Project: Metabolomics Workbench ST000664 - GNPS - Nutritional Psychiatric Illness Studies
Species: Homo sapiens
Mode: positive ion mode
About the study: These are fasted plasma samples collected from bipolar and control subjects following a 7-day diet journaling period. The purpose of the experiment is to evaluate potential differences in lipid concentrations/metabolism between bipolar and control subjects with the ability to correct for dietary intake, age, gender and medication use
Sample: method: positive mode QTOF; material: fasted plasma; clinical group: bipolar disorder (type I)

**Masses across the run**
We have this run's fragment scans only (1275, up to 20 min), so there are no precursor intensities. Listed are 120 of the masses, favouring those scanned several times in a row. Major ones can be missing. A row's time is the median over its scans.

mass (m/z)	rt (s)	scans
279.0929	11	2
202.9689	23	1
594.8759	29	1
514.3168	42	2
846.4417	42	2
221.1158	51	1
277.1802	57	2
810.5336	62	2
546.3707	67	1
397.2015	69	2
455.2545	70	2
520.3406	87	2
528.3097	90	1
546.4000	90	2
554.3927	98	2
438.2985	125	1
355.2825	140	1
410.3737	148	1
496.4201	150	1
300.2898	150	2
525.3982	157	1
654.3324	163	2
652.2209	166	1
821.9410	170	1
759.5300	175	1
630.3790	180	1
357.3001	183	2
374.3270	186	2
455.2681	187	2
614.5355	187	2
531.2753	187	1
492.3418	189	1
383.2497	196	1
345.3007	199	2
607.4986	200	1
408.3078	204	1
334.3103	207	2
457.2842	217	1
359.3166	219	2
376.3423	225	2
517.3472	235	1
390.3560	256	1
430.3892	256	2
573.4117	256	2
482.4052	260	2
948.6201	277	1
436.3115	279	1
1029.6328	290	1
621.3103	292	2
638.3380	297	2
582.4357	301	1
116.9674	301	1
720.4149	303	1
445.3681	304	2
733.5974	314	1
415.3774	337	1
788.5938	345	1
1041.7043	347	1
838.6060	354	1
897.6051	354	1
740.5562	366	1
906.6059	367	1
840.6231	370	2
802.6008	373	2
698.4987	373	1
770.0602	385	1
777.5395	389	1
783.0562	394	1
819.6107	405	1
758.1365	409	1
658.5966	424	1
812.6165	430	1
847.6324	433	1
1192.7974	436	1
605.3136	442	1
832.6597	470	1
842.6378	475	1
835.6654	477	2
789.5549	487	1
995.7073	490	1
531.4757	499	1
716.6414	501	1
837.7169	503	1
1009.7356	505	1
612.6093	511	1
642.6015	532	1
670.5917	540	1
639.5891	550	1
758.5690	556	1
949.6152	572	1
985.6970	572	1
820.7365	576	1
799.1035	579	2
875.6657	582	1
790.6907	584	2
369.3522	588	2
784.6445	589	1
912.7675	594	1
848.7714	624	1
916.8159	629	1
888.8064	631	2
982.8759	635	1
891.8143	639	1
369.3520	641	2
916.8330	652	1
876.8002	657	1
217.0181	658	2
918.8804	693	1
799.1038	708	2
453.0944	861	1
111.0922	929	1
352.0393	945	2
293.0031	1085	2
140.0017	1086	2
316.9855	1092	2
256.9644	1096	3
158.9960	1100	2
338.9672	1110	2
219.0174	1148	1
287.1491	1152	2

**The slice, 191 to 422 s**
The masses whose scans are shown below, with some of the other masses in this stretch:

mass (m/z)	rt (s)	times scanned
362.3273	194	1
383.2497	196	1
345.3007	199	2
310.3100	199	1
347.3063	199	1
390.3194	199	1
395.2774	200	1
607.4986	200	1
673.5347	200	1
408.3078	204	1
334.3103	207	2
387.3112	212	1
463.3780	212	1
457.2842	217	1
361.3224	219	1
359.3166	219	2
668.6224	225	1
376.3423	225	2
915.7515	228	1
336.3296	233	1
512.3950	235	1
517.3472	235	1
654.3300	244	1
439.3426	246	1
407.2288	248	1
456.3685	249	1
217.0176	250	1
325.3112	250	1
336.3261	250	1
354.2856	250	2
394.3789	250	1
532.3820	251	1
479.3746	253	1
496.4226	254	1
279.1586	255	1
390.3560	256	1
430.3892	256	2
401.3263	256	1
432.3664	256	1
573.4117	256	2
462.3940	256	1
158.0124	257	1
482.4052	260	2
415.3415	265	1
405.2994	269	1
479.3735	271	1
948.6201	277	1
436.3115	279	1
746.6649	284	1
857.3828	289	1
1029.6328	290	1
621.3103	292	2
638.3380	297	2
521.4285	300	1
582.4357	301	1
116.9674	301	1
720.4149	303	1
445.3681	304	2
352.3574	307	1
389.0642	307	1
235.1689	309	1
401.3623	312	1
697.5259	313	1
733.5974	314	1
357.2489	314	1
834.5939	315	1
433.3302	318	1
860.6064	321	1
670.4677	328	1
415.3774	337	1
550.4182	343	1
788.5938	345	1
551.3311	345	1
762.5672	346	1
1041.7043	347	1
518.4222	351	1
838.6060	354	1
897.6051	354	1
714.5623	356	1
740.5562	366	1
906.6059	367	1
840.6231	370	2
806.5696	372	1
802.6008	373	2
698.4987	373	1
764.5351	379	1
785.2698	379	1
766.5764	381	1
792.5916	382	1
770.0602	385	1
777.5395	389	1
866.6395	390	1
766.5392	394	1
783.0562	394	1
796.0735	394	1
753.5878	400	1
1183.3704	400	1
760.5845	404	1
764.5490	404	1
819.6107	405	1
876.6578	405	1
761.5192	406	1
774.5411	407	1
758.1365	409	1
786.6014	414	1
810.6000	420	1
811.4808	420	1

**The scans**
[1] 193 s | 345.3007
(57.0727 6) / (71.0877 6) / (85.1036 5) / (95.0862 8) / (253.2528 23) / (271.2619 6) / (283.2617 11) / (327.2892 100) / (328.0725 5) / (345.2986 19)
Probably MG 17:0, C20H40O4, as [M+H]+.
Fragment ions:
95.0862 = C7H11+
253.2528 = C17H33O+ (C3H8O3 lost)
271.2619 = C17H35O2+ (C3H6O2 lost)
283.2617 = C18H35O2+ (C2H6O2 lost)
327.2892 = C20H39O3+ (H2O lost)
345.2986 = C20H41O4+ precursor

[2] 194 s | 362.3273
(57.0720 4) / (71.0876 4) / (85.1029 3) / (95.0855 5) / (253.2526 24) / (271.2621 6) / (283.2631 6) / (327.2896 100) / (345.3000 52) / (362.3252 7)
Elutes with scan 1, and together they fit one molecule, C20H40O4, as [M+H]+ there and [M+NH4]+ here. Probably MG 17:0, C20H40O4, as [M+NH4]+.
Fragment ions:
95.0855 = C7H11+
253.2526 = C17H33O+
271.2621 = C17H35O2+ (C3H9NO2 lost)
283.2631 = C18H35O2+
327.2896 = C20H39O3+ (H2O + NH3 lost)
345.3000 = C20H41O4+ (NH3 lost)
362.3252 = C20H44NO4+ precursor

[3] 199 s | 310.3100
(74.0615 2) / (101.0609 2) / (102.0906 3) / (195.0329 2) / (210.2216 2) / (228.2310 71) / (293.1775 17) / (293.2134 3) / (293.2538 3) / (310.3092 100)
[M+H]+ of C20H39NO; a weak lead is N-cyclohexyltetradecanamide, CCCCCCCCCCCCCC(=O)NC1CCCCC1 or something close to it.
Fragment ions:
102.0906 = C5H12NO+
228.2310 = C14H30NO+ (C6H10 lost)
310.3092 = C20H40NO+ precursor

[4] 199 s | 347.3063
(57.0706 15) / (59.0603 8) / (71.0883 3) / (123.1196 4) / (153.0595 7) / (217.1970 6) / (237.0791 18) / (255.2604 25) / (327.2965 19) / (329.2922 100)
Tentative composition C20H44O2P+. A better scan would help confirm this.

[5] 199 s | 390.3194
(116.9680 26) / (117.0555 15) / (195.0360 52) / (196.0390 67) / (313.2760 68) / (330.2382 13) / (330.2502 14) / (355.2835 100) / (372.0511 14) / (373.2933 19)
C21H44NO5+; most likely C21H40O5 as [M+NH4]+. No structure assigned.

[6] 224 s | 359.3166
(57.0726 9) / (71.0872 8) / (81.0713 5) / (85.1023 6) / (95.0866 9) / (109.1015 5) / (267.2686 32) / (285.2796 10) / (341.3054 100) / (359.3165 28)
[M+H]+ of C21H42O4. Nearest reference: MG 18:0; the fit is partial. Branching and the place of the chain on the backbone are not determined.
Fragment ions:
85.1023 = C6H13+
95.0866 = C7H11+
109.1015 = C8H13+
267.2686 = C18H35O+ (C3H8O3 lost)
285.2796 = C18H37O2+ (C3H6O2 lost)
341.3054 = C21H41O3+ (H2O lost)
359.3165 = C21H43O4+ precursor

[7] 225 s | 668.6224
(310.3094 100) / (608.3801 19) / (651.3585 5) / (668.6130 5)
Composition C41H82NO5+; not identified further. A better scan would help confirm this.
Fragment ions:
310.3094 = C20H40NO+
668.6130 = C41H82NO5+ precursor

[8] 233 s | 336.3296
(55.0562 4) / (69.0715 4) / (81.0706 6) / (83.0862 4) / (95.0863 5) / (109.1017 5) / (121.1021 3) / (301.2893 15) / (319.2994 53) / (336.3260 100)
Low-mass fragments fit 121.1021 C9H13+, 109.1017 C8H13+, 95.0863 C7H11+, 83.0862 C6H11+, 81.0706 C6H9+. No confident formula. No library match.

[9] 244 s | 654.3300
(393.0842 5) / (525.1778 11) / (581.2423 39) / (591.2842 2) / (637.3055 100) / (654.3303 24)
Tentatively CC(C)(C)c1ccc(OP2(=O)OCC3(CO2)COP(=O)(Oc2ccc(C(C)(C)C)cc2C(C)(C)C)OC3)c(C(C)(C)C)c1 (C33H50O8P2, [M+NH4]+).
Structure candidates for C33H50O8P2 [M+NH4]+, most likely first:
0.63 CC(C)(C)c1ccc(OP2(=O)OCC3(CO2)COP(=O)(Oc2ccc(C(C)(C)C)cc2C(C)(C)C)OC3)c(C(C)(C)C)c1
0.37 other
Fragment ions:
393.0842 = C15H23O8P2+
525.1778 = C25H35O8P2+ (C8H19N lost)
581.2423 = C29H43O8P2+ (C4H11N lost)
637.3055 = C33H51O8P2+ (NH3 lost)
654.3303 = C33H54NO8P2+ precursor

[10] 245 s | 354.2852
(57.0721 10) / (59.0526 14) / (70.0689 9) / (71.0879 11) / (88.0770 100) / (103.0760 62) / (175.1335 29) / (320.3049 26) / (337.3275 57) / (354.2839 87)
Tentative composition C17H40NO6+. The call may need more than this one scan.

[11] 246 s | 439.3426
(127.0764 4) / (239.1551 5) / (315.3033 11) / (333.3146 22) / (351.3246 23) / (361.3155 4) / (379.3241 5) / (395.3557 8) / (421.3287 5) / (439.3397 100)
Tentative composition C26H47O5+. A better scan would help confirm this.
Structure candidates for C26H46O5 [M+H]+, most likely first:
0.15 CCCCCCCCCCCCCCCCCC=C1CC(CO)(COC(C)=O)OC1=O
0.85 other
Fragment ions:
127.0764 = C7H11O2+
315.3033 = C23H39+ (C3H8O5 lost)
333.3146 = C23H41O+ (C3H6O4 lost)
351.3246 = C23H43O2+ (C3H4O3 lost)
439.3397 = C26H47O5+ precursor

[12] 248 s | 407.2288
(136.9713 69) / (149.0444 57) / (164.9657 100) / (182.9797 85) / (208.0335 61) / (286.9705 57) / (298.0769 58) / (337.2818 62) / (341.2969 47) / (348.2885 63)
Tentative composition C20H39O4S2+.

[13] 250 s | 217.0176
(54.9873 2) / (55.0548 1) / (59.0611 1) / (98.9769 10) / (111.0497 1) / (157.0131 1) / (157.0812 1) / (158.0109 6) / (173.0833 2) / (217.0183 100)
Likely iron adduct ion: FeC10H11NO+.

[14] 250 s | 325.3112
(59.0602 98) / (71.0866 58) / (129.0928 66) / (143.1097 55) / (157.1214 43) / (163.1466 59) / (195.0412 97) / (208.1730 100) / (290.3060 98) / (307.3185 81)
Low-mass fragments fit 71.0866 C5H11+, 59.0602 C2H7N2+. No confident formula. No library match.

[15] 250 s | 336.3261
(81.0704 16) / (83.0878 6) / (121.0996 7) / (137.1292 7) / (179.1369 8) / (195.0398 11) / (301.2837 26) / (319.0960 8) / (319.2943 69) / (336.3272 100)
Composition C22H42NO+; not identified further. A better scan would help confirm this.

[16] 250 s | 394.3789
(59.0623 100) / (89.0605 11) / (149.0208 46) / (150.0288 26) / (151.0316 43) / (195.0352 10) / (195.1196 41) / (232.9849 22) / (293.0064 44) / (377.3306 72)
Low-mass fragments fit 89.0605 C4H9O2+. No confident formula. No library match.

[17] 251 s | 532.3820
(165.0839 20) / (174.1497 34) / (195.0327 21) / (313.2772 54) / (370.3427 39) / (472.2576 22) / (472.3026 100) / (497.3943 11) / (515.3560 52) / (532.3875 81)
Mass differences fit NH3 to 515.3560. Low-mass fragments fit 174.1497 C9H20NO2+. No confident formula. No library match.

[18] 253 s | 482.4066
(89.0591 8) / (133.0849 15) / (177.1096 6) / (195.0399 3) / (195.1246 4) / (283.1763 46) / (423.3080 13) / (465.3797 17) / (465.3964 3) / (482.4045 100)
C25H56NO7+; most likely C25H52O7 as [M+NH4]+. No structure assigned. A better scan would help confirm this.
Structure candidates for C25H52O7 [M+NH4]+, most likely first:
0.21 CCCCCCCCCCCCCOCCOCCOCCOCCOCCOCCO
0.07 CCCCCCCCCCCC(C)OCCOCCOCCOCCOCCOCCO (in silico)
0.72 other
Fragment ions:
283.1763 = C12H27O7+ (C13H29N lost)
465.3797 = C25H53O7+ (NH3 lost)
482.4045 = C25H56NO7+ precursor

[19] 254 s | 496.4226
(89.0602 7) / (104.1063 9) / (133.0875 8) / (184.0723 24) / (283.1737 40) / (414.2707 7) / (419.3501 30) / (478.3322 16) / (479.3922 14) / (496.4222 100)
Low-mass fragments fit 104.1063 C5H14NO+, 89.0602 C4H9O2+. Commonly read as 104.1063 (choline), 89.0602 (polyethylene glycol unit), though other structures fit. No confident formula. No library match.

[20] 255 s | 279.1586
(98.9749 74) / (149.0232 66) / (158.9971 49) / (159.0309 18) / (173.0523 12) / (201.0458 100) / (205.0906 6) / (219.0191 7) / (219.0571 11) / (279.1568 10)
Likely calcium adduct ion: CaC10H27N2O4+.

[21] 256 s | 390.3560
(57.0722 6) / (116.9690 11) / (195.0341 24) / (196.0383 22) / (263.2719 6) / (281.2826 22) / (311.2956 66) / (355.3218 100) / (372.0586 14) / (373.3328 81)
Tentatively the lipid MG 19:0 (C22H44O4, [M+NH4]+). A better scan would help confirm this.
Fragment ions:
281.2826 = C19H37O+
311.2956 = C20H39O2+
355.3218 = C22H43O3+ (H2O + NH3 lost)
373.3328 = C22H45O4+ (NH3 lost)

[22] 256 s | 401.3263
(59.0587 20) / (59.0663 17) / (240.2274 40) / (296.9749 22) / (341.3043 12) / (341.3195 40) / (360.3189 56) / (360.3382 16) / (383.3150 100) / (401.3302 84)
Tentative composition C23H45O5+. A better scan would help confirm this.

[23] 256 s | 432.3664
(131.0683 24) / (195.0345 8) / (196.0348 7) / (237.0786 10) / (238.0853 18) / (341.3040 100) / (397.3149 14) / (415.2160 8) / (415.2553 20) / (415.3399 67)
Tentative composition C24H50NO5+.
Fragment ions:
341.3040 = C21H41O3+ (C3H9NO2 lost)
415.3399 = C24H47O5+ (NH3 lost)

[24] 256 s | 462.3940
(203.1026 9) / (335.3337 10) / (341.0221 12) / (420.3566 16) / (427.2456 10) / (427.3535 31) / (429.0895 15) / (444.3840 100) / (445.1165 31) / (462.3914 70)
Composition C29H52NO3+; not identified further. A better scan would help confirm this.

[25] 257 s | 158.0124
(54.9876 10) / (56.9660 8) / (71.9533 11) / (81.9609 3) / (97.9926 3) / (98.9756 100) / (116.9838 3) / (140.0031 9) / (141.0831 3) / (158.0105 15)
Likely inorganic or metal-containing ion.

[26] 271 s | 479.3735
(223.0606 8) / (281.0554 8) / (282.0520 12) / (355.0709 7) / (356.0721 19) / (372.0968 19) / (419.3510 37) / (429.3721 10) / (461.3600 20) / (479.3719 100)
Tentative composition C29H51O5+. A better scan would help confirm this.

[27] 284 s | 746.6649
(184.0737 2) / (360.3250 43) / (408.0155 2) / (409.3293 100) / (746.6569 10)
Tentative formulas, best first: C47H88NO5+, score 0.55. Top candidate: [M+NH4]+ of C47H84O5. Assuming C47H88NO5+: assigned ions: 409.3293 C25H45O4+, 360.3250 C24H42NO+. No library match.

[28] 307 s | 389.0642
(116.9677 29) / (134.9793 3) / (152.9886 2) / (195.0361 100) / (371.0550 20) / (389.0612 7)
Possibly a dimer of the ion at 195.0361. Mass differences fit H2O to 371.0550. No confident formula. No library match.

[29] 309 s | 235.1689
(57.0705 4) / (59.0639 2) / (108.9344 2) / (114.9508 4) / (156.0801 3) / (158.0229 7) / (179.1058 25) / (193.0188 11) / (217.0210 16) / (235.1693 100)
[M+H]+ of C15H22O2; a weak lead is 3,5-Ditert-butyl-4-hydroxybenzaldehyde, CC(C)(C)c1cc(C=O)cc(C(C)(C)C)c1O or something close to it.

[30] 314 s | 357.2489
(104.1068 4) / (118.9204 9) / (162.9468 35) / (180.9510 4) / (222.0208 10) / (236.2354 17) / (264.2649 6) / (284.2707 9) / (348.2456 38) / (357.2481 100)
Low-mass fragments fit 104.1068 C5H14NO+. No confident formula. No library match.

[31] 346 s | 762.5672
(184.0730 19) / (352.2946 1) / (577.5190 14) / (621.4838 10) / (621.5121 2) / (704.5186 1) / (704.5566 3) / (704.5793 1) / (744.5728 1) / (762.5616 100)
Tentatively the lipid PS O-35:1 (C41H80NO9P, [M+H]+).
Fragment ions:
184.0730 = C5H15NO4P+
577.5190 = C37H69O4+ (C4H12NO5P lost)
621.4838 = C34H70O7P+ (C7H11NO2 lost)
621.5121 = C38H69O6+
704.5566 = C39H79NO7P+ (C2H2O2 lost)
762.5616 = C41H81NO9P+ precursor

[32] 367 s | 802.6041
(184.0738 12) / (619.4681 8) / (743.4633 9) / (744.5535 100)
Tentative composition C43H85N3O8P+. This ion alone may not settle the call.
Fragment ions:
184.0738 = C5H15NO4P+
619.4681 = C34H68O7P+ (C9H17N3O lost)
744.5535 = C41H79NO8P+ (C2H6N2 lost)

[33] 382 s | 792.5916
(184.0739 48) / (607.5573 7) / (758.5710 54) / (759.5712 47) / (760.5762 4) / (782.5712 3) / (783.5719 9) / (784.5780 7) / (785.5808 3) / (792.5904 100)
Level 3: PC O-38:6 | C46H82NO7P | [M+H]+.
Fragment ions:
184.0739 = C5H15NO4P+
792.5904 = C46H83NO7P+ precursor

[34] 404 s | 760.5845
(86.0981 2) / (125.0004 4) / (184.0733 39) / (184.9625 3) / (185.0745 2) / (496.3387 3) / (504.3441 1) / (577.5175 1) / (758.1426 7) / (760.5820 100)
Lipid: PC 34:1 (C42H82NO8P, [M+H]+).
Fragment ions:
125.0004 = C2H6O4P+
184.0733 = C5H15NO4P+
496.3387 = C24H51NO7P+
760.5820 = C42H83NO8P+ precursor

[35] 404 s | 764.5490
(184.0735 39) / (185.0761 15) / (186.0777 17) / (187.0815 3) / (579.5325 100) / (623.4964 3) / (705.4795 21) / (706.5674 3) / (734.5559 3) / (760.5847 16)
Tentative composition C40H79NO10P+. A better scan would help confirm this.
Fragment ions:
184.0735 = C5H15NO4P+
579.5325 = C37H71O4+ (C3H8NO6P lost)

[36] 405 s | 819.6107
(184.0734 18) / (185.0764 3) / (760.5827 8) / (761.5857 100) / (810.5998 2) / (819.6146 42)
Lipid PC O-40:7 (C48H84NO7P, [M+H]+); chains and positions are not fixed. The selected precursor is its M+1 isotope peak.

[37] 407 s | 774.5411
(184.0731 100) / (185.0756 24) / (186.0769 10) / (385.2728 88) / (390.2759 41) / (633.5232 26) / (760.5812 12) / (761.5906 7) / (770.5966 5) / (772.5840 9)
Composition C45H77NO7P+; not identified further. Class: Glycerophospholipids.
Fragment ions:
184.0731 = C5H15NO4P+
390.2759 = C20H41NO4P+

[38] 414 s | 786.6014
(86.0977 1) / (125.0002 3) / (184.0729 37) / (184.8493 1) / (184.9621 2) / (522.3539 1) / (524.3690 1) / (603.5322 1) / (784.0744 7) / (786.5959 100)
phosphatidylcholine; PC 36:2; C44H84NO8P; [M+H]+. Only the total of carbons and double bonds is known.
Fragment ions:
125.0002 = C2H6O4P+
184.0729 = C5H15NO4P+
786.5959 = C44H85NO8P+ precursor

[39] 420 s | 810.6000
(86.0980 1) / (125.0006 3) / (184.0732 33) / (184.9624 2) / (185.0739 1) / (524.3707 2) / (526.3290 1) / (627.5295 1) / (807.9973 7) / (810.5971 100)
Lipid: PC 38:4 (C46H84NO8P, [M+H]+). Sum composition; the individual chains are not resolved.
Fragment ions:
125.0006 = C2H6O4P+
184.0732 = C5H15NO4P+
524.3707 = C26H55NO7P+
810.5971 = C46H85NO8P+ precursor

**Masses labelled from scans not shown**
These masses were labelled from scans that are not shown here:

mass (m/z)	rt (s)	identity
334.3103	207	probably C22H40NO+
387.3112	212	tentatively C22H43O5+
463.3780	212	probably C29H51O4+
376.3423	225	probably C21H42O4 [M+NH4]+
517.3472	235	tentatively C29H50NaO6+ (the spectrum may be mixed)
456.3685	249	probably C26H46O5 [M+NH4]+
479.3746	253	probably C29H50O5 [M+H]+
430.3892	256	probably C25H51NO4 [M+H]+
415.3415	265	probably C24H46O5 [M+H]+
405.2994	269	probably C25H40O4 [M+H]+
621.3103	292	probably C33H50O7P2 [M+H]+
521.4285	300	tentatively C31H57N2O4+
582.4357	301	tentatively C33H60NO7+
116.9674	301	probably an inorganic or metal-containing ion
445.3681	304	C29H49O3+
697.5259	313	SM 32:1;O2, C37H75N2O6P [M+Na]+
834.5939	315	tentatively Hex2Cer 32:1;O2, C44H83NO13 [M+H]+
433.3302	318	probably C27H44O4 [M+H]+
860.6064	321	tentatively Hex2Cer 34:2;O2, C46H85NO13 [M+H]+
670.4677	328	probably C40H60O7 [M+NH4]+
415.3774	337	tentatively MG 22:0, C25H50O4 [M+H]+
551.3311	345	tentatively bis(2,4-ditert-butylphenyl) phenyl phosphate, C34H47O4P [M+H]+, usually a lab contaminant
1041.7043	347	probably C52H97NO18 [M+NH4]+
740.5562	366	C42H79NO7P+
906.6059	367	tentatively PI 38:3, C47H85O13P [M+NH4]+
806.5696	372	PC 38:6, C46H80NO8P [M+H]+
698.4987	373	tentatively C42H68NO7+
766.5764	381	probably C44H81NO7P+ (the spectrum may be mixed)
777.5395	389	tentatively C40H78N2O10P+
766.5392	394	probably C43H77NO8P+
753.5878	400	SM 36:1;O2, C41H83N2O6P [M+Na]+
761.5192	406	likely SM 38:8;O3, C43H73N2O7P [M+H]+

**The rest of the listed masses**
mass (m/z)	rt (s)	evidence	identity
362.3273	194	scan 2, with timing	probably [M+NH4]+ of the molecule that gives 345.3007 (likely MG 17:0)
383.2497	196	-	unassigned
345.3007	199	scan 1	likely MG 17:0, C20H40O4 [M+H]+
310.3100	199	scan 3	tentatively N-cyclohexyltetradecanamide or an isomer, C20H39NO [M+H]+, usually a lab contaminant
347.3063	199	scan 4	tentatively C20H44O2P+
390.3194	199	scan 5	probably C21H40O5 [M+NH4]+
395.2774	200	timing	probably [M+Na]+ of the molecule that gives 390.3194 (C21H40O5)
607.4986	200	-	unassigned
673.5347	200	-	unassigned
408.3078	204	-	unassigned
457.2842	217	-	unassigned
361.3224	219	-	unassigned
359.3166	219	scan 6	tentatively MG 18:0 or an isomer, C21H42O4 [M+H]+
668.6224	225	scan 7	probably C41H82NO5+
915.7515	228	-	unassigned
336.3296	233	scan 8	unassigned
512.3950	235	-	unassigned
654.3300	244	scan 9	tentatively CC(C)(C)c1ccc(OP2(=O)OCC3(CO2)COP(=O)(Oc2ccc(C(C)(C)C)cc2C(C)(C)C)OC3)c(C(C)(C)C)c1, C33H50O8P2 [M+NH4]+, usually a lab contaminant
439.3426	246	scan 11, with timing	probably [M+H]+ of the molecule that gives 456.3685 (C26H46O5)
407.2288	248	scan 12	tentatively C20H39O4S2+
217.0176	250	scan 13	probably an iron adduct ion
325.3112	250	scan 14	unassigned
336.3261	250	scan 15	probably C22H42NO+
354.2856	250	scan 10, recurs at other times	tentatively C17H40NO6+ (perhaps background, or a peak's tail)
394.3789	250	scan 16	unassigned
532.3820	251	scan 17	unassigned
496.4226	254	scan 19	unassigned
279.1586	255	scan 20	probably a calcium adduct ion
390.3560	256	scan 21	tentatively MG 19:0, C22H44O4 [M+NH4]+
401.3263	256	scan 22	tentatively C23H45O5+
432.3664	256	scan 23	tentatively C24H50NO5+
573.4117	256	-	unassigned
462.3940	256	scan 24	probably C29H52NO3+
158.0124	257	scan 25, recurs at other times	probably an inorganic or metal-containing ion (perhaps background, or a peak's tail)
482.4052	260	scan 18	probably C25H52O7 [M+NH4]+
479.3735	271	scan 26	tentatively C29H51O5+
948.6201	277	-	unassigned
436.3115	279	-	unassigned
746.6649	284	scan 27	unassigned
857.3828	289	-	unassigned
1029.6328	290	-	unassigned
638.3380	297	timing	probably [M+NH4]+ of the molecule that gives 621.3103 (C33H50O7P2)
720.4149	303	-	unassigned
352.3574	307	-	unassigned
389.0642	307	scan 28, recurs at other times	unassigned (perhaps background, or a peak's tail)
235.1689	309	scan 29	tentatively 3,5-Ditert-butyl-4-hydroxybenzaldehyde or an isomer, C15H22O2 [M+H]+, usually a lab contaminant
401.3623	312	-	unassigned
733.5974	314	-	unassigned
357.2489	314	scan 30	unassigned
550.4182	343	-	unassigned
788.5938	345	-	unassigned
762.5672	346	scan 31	tentatively PS O-35:1, C41H80NO9P [M+H]+
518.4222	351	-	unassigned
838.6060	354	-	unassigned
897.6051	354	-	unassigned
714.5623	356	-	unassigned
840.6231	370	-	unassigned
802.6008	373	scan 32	tentatively C43H85N3O8P+
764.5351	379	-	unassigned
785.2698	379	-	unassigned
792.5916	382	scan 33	PC O-38:6, C46H82NO7P [M+H]+
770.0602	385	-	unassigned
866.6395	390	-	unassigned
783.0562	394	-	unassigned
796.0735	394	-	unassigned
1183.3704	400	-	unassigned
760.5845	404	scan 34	PC 34:1, C42H82NO8P [M+H]+
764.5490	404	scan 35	tentatively C40H79NO10P+
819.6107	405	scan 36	perhaps an isotope peak of C48H85NO7P+
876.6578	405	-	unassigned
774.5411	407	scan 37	C45H77NO7P+
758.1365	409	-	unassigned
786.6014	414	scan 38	PC 36:2, C44H84NO8P [M+H]+
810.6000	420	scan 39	PC 38:4, C46H84NO8P [M+H]+
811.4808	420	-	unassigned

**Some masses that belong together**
- At 199 s, 2 masses probably come from one molecule, likely MG 17:0 (C20H40O4): 345.3007 [M+H]+ and 362.3273 [M+NH4]+.
- At 199 s, 2 masses probably come from one molecule, C21H40O5: 390.3194 [M+NH4]+ and 395.2774 [M+Na]+.
- At 249 s, 2 masses probably come from one molecule, C26H46O5: 456.3685 [M+NH4]+ and 439.3426 [M+H]+.
- At 292 s, 2 masses probably come from one molecule, C33H50O7P2: 621.3103 [M+H]+ and 638.3380 [M+NH4]+.